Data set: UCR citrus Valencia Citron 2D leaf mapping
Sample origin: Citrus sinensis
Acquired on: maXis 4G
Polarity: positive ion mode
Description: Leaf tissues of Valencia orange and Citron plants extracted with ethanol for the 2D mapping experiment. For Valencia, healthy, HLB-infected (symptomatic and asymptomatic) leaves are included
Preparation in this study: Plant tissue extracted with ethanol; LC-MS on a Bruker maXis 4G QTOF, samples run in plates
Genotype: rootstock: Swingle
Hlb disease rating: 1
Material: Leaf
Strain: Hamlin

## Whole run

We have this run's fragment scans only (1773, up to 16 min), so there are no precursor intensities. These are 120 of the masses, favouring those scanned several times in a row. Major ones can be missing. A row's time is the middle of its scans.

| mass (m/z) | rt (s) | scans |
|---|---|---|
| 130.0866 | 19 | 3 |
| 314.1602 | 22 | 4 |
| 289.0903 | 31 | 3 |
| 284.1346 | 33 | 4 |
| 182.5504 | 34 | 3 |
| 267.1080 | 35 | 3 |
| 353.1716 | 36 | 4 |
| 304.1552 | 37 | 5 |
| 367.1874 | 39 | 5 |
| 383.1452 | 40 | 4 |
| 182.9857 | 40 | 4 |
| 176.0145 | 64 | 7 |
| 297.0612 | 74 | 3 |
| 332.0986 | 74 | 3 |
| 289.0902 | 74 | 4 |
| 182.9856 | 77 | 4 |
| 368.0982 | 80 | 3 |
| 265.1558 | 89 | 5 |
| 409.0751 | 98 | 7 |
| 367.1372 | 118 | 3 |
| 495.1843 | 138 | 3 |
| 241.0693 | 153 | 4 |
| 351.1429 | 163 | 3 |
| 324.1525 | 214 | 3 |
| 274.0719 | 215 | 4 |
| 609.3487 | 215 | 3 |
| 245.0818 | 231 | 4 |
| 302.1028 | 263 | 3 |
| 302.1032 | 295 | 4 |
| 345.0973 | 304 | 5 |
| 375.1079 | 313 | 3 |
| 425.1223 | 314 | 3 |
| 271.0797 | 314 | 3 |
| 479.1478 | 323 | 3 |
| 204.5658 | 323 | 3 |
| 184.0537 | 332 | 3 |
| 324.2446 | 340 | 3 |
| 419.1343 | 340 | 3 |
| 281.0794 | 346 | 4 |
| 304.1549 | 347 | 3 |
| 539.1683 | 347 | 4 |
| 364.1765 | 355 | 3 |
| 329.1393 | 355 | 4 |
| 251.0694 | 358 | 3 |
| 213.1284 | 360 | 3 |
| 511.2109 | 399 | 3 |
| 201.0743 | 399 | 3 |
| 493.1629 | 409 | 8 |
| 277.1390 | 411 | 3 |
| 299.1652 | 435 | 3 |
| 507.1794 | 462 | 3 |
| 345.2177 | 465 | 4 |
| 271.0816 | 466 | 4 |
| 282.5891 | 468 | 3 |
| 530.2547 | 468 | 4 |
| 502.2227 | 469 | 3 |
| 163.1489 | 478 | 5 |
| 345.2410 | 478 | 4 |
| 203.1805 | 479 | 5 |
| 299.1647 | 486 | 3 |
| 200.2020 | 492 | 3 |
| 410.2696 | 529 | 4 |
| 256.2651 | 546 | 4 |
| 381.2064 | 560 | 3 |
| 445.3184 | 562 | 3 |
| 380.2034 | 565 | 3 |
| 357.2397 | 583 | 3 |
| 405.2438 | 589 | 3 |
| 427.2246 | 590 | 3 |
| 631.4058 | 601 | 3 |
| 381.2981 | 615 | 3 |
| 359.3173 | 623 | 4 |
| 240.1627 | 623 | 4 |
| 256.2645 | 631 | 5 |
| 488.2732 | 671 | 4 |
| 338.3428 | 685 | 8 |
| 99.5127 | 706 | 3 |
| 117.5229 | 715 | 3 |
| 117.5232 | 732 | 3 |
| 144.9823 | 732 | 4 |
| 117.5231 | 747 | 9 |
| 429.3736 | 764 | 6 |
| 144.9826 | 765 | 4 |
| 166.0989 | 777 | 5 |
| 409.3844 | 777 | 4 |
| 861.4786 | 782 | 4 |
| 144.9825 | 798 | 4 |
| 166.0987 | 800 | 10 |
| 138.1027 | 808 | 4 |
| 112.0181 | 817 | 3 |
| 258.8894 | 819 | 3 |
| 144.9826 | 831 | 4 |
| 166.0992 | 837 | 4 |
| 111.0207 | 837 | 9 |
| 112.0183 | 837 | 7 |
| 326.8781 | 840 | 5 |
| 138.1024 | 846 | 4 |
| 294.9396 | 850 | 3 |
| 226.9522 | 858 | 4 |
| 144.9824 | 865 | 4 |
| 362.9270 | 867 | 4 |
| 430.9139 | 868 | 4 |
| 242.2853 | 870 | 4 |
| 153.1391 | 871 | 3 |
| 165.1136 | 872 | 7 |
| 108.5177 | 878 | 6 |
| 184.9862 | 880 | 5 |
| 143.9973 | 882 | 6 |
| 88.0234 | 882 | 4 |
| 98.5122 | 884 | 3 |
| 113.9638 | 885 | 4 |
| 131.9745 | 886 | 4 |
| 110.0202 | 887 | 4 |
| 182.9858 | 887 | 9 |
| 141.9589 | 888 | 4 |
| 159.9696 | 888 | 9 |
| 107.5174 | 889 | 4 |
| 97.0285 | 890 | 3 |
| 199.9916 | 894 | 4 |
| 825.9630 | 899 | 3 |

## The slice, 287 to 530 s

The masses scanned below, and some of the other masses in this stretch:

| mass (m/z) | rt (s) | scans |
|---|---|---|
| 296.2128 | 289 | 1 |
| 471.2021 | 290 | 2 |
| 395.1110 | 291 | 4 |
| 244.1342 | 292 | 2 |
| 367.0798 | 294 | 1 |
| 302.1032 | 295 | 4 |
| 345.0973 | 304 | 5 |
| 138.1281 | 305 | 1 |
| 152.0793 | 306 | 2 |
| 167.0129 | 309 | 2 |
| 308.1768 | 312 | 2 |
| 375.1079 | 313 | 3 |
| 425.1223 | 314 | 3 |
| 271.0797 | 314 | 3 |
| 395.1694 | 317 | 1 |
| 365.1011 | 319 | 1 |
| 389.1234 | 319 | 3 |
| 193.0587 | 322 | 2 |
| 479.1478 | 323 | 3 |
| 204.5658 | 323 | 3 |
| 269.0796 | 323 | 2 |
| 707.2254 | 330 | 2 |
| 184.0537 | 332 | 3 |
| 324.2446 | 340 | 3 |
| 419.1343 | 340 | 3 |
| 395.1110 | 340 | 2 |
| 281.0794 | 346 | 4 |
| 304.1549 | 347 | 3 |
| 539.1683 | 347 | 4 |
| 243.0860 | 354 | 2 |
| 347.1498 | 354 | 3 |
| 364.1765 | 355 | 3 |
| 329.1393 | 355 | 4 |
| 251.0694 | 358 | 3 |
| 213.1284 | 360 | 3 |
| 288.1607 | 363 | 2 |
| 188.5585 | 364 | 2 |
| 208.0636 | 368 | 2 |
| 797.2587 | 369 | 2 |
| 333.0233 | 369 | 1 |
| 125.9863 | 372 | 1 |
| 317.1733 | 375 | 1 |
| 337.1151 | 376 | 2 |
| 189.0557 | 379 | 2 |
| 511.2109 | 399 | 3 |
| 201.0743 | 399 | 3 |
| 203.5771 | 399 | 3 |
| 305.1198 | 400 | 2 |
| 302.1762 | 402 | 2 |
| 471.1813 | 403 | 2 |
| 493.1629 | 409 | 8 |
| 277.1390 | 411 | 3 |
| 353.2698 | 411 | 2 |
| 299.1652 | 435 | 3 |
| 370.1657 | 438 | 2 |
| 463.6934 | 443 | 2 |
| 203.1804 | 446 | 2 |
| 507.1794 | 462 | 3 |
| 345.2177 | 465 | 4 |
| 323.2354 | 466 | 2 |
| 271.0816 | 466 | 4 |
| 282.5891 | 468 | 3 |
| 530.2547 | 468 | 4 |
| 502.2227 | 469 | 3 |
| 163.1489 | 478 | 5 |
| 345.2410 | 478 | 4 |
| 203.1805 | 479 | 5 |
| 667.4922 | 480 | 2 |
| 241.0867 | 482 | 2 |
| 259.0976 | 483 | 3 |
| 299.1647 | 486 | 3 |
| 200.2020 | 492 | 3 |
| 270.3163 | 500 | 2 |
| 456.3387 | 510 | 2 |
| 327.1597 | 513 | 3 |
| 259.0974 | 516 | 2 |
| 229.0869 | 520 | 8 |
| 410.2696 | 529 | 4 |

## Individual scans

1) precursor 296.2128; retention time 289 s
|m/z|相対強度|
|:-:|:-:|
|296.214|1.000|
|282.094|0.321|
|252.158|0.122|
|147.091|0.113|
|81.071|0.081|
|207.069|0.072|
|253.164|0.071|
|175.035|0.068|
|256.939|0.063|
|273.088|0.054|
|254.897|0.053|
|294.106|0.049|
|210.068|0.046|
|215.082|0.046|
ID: Tentative composition C19H26N3+. A better scan would help confirm this.

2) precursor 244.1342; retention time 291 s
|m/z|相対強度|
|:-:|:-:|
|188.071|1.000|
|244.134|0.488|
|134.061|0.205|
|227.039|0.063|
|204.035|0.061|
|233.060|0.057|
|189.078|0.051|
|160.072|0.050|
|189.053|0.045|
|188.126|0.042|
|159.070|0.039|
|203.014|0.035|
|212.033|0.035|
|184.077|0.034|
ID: C15H18NO2+; most likely C15H17NO2 as [M+H]+. No structure assigned.
Peaks:
  134.061: C8H8NO+
  188.071: C11H10NO2+ (loss of C4H8)
  244.134: C15H18NO2+ (precursor)
Ranked candidates for C15H17NO2 [M+H]+:
  Cn1c2c(c(=O)c3ccccc31)CCC(C)(C)O2 0.14
  Cn1c(=O)c2c(c3ccccc31)OC(C)(C)CC2 0.04
  none of these 0.82

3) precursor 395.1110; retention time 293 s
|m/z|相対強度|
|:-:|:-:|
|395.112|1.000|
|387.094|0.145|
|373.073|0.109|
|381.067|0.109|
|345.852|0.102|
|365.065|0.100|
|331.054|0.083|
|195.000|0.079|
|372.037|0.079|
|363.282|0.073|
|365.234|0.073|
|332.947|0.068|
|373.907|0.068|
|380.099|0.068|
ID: Tentative composition C20H20NaO7+. A better scan would help confirm this.

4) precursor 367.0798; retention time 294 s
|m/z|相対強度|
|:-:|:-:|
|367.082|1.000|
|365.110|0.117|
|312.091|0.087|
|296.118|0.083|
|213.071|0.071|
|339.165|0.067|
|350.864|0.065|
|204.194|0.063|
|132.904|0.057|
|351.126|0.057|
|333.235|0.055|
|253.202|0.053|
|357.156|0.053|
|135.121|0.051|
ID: Composition C18H16NaO7+; not identified further. This ion alone may not settle the call.

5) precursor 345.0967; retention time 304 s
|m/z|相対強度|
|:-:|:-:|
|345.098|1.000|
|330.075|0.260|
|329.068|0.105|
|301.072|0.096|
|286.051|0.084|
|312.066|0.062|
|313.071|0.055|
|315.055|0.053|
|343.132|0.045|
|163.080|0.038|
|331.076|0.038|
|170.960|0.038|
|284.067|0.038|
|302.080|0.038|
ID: C18H17O7+; most likely C18H16O7 as [M+H]+. No structure assigned.

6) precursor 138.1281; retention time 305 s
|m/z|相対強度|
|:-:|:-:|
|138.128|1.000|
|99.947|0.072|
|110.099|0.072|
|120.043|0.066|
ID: Tentative composition C9H16N+. A better scan would help confirm this.

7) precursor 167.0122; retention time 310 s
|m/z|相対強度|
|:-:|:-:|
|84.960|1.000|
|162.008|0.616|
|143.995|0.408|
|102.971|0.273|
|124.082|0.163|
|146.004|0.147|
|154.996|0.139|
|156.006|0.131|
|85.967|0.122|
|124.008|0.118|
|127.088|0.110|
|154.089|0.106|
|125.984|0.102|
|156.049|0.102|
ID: Likely calcium adduct ion: CaC5H7N2O2+.

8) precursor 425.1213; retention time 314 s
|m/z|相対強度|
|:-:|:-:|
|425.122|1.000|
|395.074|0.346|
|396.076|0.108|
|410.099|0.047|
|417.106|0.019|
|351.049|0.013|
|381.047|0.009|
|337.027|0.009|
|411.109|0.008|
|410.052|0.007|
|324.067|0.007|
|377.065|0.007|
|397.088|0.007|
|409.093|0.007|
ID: C21H22NaO8+; most likely C21H22O8 as [M+Na]+. No structure assigned. A better scan would help confirm this.
Peaks:
  395.074: C19H16NaO8+ (loss of C2H6)
  425.122: C21H22NaO8+ (precursor)

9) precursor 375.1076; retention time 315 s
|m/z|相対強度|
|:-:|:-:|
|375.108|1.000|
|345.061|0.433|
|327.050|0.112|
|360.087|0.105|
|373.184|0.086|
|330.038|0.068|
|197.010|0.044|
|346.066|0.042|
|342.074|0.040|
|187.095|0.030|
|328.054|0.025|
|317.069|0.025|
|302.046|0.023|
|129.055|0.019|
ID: Tentatively Gardenin D, COc1ccc(-c2cc(=O)c3c(O)c(OC)c(OC)c(OC)c3o2)cc1O or a related isomer (C19H18O8, [M+H]+). Class: Flavonoids.
Peaks:
  129.055: C6H9O3+
  327.050: C17H11O7+
  345.061: C17H13O8+ (loss of C2H6)
  375.108: C19H19O8+ (precursor)

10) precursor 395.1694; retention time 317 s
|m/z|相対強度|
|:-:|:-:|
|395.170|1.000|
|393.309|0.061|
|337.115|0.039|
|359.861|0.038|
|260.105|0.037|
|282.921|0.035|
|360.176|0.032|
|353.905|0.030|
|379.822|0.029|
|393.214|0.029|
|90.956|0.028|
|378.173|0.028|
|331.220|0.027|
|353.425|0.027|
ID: Tentative composition C18H28NaO8+. This ion alone may not settle the call.

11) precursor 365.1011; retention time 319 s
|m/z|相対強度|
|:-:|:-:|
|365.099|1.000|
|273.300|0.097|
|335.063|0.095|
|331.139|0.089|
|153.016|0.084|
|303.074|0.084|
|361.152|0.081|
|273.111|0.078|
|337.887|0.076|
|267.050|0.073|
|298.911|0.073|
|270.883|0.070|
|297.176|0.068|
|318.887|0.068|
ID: Composition C19H18NaO6+; not identified further. A better scan would help confirm this.

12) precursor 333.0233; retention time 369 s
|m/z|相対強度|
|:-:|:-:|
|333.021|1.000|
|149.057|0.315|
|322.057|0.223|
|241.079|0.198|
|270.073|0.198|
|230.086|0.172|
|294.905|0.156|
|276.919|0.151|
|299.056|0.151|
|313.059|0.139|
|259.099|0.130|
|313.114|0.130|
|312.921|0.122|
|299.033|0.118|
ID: Tentative composition C14H9ClF2N2NaO2+. A better scan would help confirm this. Some main peaks are unassigned, so the spectrum may be mixed.

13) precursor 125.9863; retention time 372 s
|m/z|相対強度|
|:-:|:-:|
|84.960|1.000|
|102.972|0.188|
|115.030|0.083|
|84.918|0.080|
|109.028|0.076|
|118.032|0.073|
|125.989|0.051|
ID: Likely calcium adduct ion: CaC3H4NO2+.

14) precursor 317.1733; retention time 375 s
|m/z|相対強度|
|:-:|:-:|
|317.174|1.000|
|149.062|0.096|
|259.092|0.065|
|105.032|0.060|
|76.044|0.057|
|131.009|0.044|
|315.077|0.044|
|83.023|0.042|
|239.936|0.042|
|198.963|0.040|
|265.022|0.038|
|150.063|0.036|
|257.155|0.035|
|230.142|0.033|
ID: Tentative composition C17H26NaO4+. A better scan would help confirm this.

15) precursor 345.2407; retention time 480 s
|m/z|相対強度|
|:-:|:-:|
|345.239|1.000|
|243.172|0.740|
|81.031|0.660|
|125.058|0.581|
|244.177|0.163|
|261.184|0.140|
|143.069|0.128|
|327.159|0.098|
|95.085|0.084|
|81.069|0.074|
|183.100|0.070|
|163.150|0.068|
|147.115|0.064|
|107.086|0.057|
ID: C20H34NaO3+; most likely C20H34O3 as [M+Na]+. No structure assigned.
Peaks:
  81.031: C3H6NaO+
  81.069: C6H9+
  95.085: C7H11+
  107.086: C8H11+
  125.058: C5H10NaO2+
  345.239: C20H34NaO3+ (precursor)
Ranked candidates for C20H34O3 [M+Na]+:
  CC(C)CC(=O)OC1CC2(C)OC(C)(C)C1CC1C(C)CCC12 0.11
  CC1=CCC2(C)CCC(O)(C(C)C)C2C(OC(=O)CC(C)C)C1 0.05
  CCC(C)C(=O)OC(C)(C)C12CC3CC(C1)C(C(C)(C)O)(C3)C2 0.04
  none of these 0.80

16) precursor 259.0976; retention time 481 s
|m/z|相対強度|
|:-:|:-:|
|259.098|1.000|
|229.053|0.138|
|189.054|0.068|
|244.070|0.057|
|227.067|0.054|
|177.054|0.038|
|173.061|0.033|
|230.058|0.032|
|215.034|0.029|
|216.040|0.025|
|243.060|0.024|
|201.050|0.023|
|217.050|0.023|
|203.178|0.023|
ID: Composition C15H15O4+; not identified further.

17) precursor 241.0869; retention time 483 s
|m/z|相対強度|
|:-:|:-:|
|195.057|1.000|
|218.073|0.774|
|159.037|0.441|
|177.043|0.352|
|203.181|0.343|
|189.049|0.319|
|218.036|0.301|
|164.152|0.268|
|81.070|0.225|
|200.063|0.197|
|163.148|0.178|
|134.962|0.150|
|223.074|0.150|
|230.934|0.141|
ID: Tentative composition C15H13O3+. A better scan would help confirm this. Some main peaks are unassigned, so the spectrum may be mixed.

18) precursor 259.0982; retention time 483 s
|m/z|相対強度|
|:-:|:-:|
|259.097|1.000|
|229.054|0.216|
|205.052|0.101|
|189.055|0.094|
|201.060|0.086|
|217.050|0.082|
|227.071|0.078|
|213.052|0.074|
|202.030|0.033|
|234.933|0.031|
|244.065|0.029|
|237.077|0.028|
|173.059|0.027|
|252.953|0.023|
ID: Composition C15H15O4+; not identified further. A better scan would help confirm this.

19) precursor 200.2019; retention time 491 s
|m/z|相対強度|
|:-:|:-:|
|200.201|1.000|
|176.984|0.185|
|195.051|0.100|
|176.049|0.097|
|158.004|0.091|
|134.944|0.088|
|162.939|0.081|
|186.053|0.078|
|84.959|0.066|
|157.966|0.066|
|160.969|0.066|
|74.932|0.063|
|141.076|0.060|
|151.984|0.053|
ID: Tentative composition C12H26NO+. A better scan would help confirm this.

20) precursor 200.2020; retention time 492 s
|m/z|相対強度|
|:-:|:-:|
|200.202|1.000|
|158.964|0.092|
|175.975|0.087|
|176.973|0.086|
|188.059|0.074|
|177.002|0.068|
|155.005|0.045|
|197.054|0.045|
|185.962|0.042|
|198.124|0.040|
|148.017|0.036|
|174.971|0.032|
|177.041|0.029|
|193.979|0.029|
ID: Tentative composition C12H26NO+. A better scan would help confirm this.

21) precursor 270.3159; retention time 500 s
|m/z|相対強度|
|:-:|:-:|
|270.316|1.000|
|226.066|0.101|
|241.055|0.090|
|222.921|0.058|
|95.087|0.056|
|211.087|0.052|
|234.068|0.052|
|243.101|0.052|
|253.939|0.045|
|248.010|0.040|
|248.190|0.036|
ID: Tentative composition C18H40N+.

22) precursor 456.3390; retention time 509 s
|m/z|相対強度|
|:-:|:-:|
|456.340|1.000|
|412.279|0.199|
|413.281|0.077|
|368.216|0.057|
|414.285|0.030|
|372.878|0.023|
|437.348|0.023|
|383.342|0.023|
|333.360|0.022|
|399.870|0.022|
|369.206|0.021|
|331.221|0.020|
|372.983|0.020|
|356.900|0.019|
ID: Tentative composition C31H42N3+.

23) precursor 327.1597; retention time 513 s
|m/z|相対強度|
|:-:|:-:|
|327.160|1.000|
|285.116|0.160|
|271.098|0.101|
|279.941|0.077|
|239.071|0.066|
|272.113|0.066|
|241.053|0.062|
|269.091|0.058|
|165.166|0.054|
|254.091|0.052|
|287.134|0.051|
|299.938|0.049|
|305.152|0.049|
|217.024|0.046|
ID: Composition C20H23O4+; not identified further. A better scan would help confirm this.

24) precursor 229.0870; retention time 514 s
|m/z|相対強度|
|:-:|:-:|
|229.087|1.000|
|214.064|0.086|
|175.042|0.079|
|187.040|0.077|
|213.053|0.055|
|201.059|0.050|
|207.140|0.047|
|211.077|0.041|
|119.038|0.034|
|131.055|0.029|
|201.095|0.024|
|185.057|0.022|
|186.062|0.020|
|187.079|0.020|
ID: Tentative composition C14H13O3+.

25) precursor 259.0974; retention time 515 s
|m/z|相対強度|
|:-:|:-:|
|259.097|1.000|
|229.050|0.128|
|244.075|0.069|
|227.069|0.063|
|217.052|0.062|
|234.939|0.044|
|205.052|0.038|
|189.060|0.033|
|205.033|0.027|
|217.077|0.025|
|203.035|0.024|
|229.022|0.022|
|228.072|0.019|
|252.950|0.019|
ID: C15H15O4+; most likely C15H14O4 as [M+H]+. No structure assigned.

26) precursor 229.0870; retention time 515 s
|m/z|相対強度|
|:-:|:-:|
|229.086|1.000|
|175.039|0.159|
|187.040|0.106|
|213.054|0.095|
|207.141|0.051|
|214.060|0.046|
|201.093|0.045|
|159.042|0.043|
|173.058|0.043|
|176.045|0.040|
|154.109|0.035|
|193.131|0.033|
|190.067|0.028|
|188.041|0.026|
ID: Tentative composition C14H13O3+.

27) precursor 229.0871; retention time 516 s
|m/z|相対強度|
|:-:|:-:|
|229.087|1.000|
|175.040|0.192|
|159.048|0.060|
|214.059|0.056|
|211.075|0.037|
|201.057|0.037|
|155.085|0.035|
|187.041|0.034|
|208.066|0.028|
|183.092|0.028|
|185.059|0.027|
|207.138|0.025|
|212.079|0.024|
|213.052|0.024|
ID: Composition C14H13O3+; not identified further.

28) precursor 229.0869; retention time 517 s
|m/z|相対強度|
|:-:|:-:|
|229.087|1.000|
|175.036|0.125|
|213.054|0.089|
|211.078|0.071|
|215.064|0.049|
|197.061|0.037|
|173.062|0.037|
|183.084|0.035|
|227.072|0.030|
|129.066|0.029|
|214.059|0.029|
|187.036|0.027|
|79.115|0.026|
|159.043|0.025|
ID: Tentative composition C14H13O3+.

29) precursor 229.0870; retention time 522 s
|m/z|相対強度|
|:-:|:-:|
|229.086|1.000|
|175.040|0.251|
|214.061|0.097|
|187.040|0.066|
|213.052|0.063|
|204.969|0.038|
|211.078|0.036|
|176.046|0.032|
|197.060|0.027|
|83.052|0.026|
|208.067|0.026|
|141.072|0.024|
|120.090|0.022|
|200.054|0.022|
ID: Tentative composition C14H13O3+.
Peaks:
  175.040: C10H7O3+ (loss of C4H6)
  187.040: C11H7O3+ (loss of C3H6)
  197.060: C13H9O2+ (loss of CH4O)
  229.086: C14H13O3+ (precursor)
Ranked candidates:
  Seselin, CC1(C)C=Cc2c(ccc3ccc(=O)oc23)O1 as [M+H]+ 0.25
  Marmesin, CC(C)(O)C1Cc2cc3ccc(=O)oc3cc2O1 as [M+H-H2O]+ 0.11
  2,2-dimethylpyrano[3,2-c]chromen-5-one, CC1(C)C=Cc2c(c3ccccc3oc2=O)O1 as [M+H]+ 0.08
  none of these 0.56

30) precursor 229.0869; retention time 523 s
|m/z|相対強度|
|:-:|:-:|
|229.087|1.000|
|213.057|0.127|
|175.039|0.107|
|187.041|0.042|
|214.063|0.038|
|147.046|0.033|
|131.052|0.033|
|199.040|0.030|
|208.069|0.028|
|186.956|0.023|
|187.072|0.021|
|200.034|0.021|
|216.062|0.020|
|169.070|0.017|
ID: Tentative composition C14H13O3+.

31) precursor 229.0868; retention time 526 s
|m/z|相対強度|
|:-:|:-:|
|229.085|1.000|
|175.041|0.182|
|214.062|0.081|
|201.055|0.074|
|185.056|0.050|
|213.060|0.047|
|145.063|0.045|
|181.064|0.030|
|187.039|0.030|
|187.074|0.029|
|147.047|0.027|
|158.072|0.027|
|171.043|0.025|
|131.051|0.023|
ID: Composition C14H13O3+; not identified further.

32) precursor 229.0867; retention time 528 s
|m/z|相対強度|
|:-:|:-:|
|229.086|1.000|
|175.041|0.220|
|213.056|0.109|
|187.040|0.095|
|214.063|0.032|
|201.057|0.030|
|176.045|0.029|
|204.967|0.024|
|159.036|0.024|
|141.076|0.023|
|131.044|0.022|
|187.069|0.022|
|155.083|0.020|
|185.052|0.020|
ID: Tentative composition C14H13O3+.

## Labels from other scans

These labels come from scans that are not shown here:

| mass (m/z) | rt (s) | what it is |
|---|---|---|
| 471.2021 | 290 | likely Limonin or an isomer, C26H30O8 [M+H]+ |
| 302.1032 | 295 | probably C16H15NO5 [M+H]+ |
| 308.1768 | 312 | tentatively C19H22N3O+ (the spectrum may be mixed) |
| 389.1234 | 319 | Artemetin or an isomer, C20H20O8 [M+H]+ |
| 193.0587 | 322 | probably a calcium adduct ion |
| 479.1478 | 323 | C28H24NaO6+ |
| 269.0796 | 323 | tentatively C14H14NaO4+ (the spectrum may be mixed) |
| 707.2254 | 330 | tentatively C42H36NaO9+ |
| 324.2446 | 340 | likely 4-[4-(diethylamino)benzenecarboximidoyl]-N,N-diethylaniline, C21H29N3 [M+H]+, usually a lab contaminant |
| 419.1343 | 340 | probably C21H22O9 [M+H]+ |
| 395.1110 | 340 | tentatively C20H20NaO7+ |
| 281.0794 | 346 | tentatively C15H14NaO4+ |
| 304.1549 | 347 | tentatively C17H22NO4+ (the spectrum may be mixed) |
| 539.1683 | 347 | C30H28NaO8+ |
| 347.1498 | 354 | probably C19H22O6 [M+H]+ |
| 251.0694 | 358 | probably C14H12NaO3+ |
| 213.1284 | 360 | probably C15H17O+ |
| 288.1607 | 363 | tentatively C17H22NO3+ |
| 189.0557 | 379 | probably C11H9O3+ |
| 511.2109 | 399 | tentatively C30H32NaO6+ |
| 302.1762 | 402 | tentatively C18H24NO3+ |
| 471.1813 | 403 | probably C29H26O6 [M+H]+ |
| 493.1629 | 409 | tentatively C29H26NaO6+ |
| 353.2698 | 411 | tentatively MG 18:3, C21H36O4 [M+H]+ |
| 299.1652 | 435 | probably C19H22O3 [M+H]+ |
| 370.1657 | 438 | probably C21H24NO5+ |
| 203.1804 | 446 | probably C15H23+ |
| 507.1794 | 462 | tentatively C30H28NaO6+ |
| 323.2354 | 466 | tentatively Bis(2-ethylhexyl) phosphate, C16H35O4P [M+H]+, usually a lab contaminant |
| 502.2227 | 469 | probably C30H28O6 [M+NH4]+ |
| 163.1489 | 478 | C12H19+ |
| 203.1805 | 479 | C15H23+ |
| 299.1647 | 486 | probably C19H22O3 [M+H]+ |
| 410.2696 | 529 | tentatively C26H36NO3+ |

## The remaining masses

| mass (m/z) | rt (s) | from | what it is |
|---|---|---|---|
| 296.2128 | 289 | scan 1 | tentatively C19H26N3+ |
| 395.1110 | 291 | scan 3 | tentatively C20H20NaO7+ |
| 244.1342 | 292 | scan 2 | probably C15H17NO2 [M+H]+ |
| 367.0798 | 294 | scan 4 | probably C18H16NaO7+ |
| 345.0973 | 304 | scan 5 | probably C18H16O7 [M+H]+ |
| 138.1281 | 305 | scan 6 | tentatively C9H16N+ |
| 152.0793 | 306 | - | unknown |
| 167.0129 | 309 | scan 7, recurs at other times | probably a calcium adduct ion (perhaps background, or a peak's tail) |
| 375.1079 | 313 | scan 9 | tentatively Gardenin D or an isomer, C19H18O8 [M+H]+ |
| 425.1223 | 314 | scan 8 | probably C21H22O8 [M+Na]+ |
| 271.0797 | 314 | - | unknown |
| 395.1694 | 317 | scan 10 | tentatively C18H28NaO8+ |
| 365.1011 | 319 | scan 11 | probably C19H18NaO6+ |
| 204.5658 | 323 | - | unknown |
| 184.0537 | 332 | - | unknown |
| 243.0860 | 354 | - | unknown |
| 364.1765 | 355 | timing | probably [M+NH4]+ of the molecule that gives 347.1498 (C19H22O6) |
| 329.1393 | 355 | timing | probably [M+H-H2O]+ of the molecule that gives 347.1498 (C19H22O6) |
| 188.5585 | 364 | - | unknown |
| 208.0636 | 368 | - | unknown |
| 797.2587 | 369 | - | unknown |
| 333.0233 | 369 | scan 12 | tentatively C14H9ClF2N2NaO2+ (the spectrum may be mixed) |
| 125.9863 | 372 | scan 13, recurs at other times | probably a calcium adduct ion (perhaps background, or a peak's tail) |
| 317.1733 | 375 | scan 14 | tentatively C17H26NaO4+ |
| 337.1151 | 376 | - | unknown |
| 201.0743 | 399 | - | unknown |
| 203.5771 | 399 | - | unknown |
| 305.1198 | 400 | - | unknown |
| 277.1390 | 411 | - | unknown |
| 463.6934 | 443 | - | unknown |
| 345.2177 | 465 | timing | probably [M+Na]+ of the molecule that gives 323.2354 (tentatively Bis(2-ethylhexyl) phosphate), usually a lab contaminant |
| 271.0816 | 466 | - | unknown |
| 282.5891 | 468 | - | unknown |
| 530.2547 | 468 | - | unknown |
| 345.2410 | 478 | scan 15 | probably C20H34O3 [M+Na]+ |
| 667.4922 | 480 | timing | probably [2M+Na]+ of the molecule that gives 345.2410 (C20H34O3) |
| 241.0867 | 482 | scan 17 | tentatively C15H13O3+ (the spectrum may be mixed) |
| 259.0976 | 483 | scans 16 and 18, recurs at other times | probably C15H15O4+ (perhaps background, or a peak's tail) |
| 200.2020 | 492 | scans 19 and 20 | tentatively C12H26NO+ |
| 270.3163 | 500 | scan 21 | tentatively C18H40N+ |
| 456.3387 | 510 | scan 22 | tentatively C31H42N3+ |
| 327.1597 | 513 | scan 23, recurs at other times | probably C20H23O4+ (perhaps background, or a peak's tail) |
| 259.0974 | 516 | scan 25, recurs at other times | probably C15H14O4 [M+H]+ (perhaps background, or a peak's tail) |
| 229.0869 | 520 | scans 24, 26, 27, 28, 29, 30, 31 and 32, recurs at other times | tentatively C14H13O3+ (perhaps background, or a peak's tail) |

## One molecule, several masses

- At 354 s, 3 masses probably come from one molecule, C19H22O6: 347.1498 [M+H]+, 364.1765 [M+NH4]+ and 329.1393 [M+H-H2O]+.
- At 466 s, 2 masses probably come from one molecule, tentatively Bis(2-ethylhexyl) phosphate (C16H35O4P), usually a lab contaminant: 323.2354 [M+H]+ and 345.2177 [M+Na]+.
- At 478 s, 2 masses probably come from one molecule, C20H34O3: 345.2410 [M+Na]+ and 667.4922 [2M+Na]+.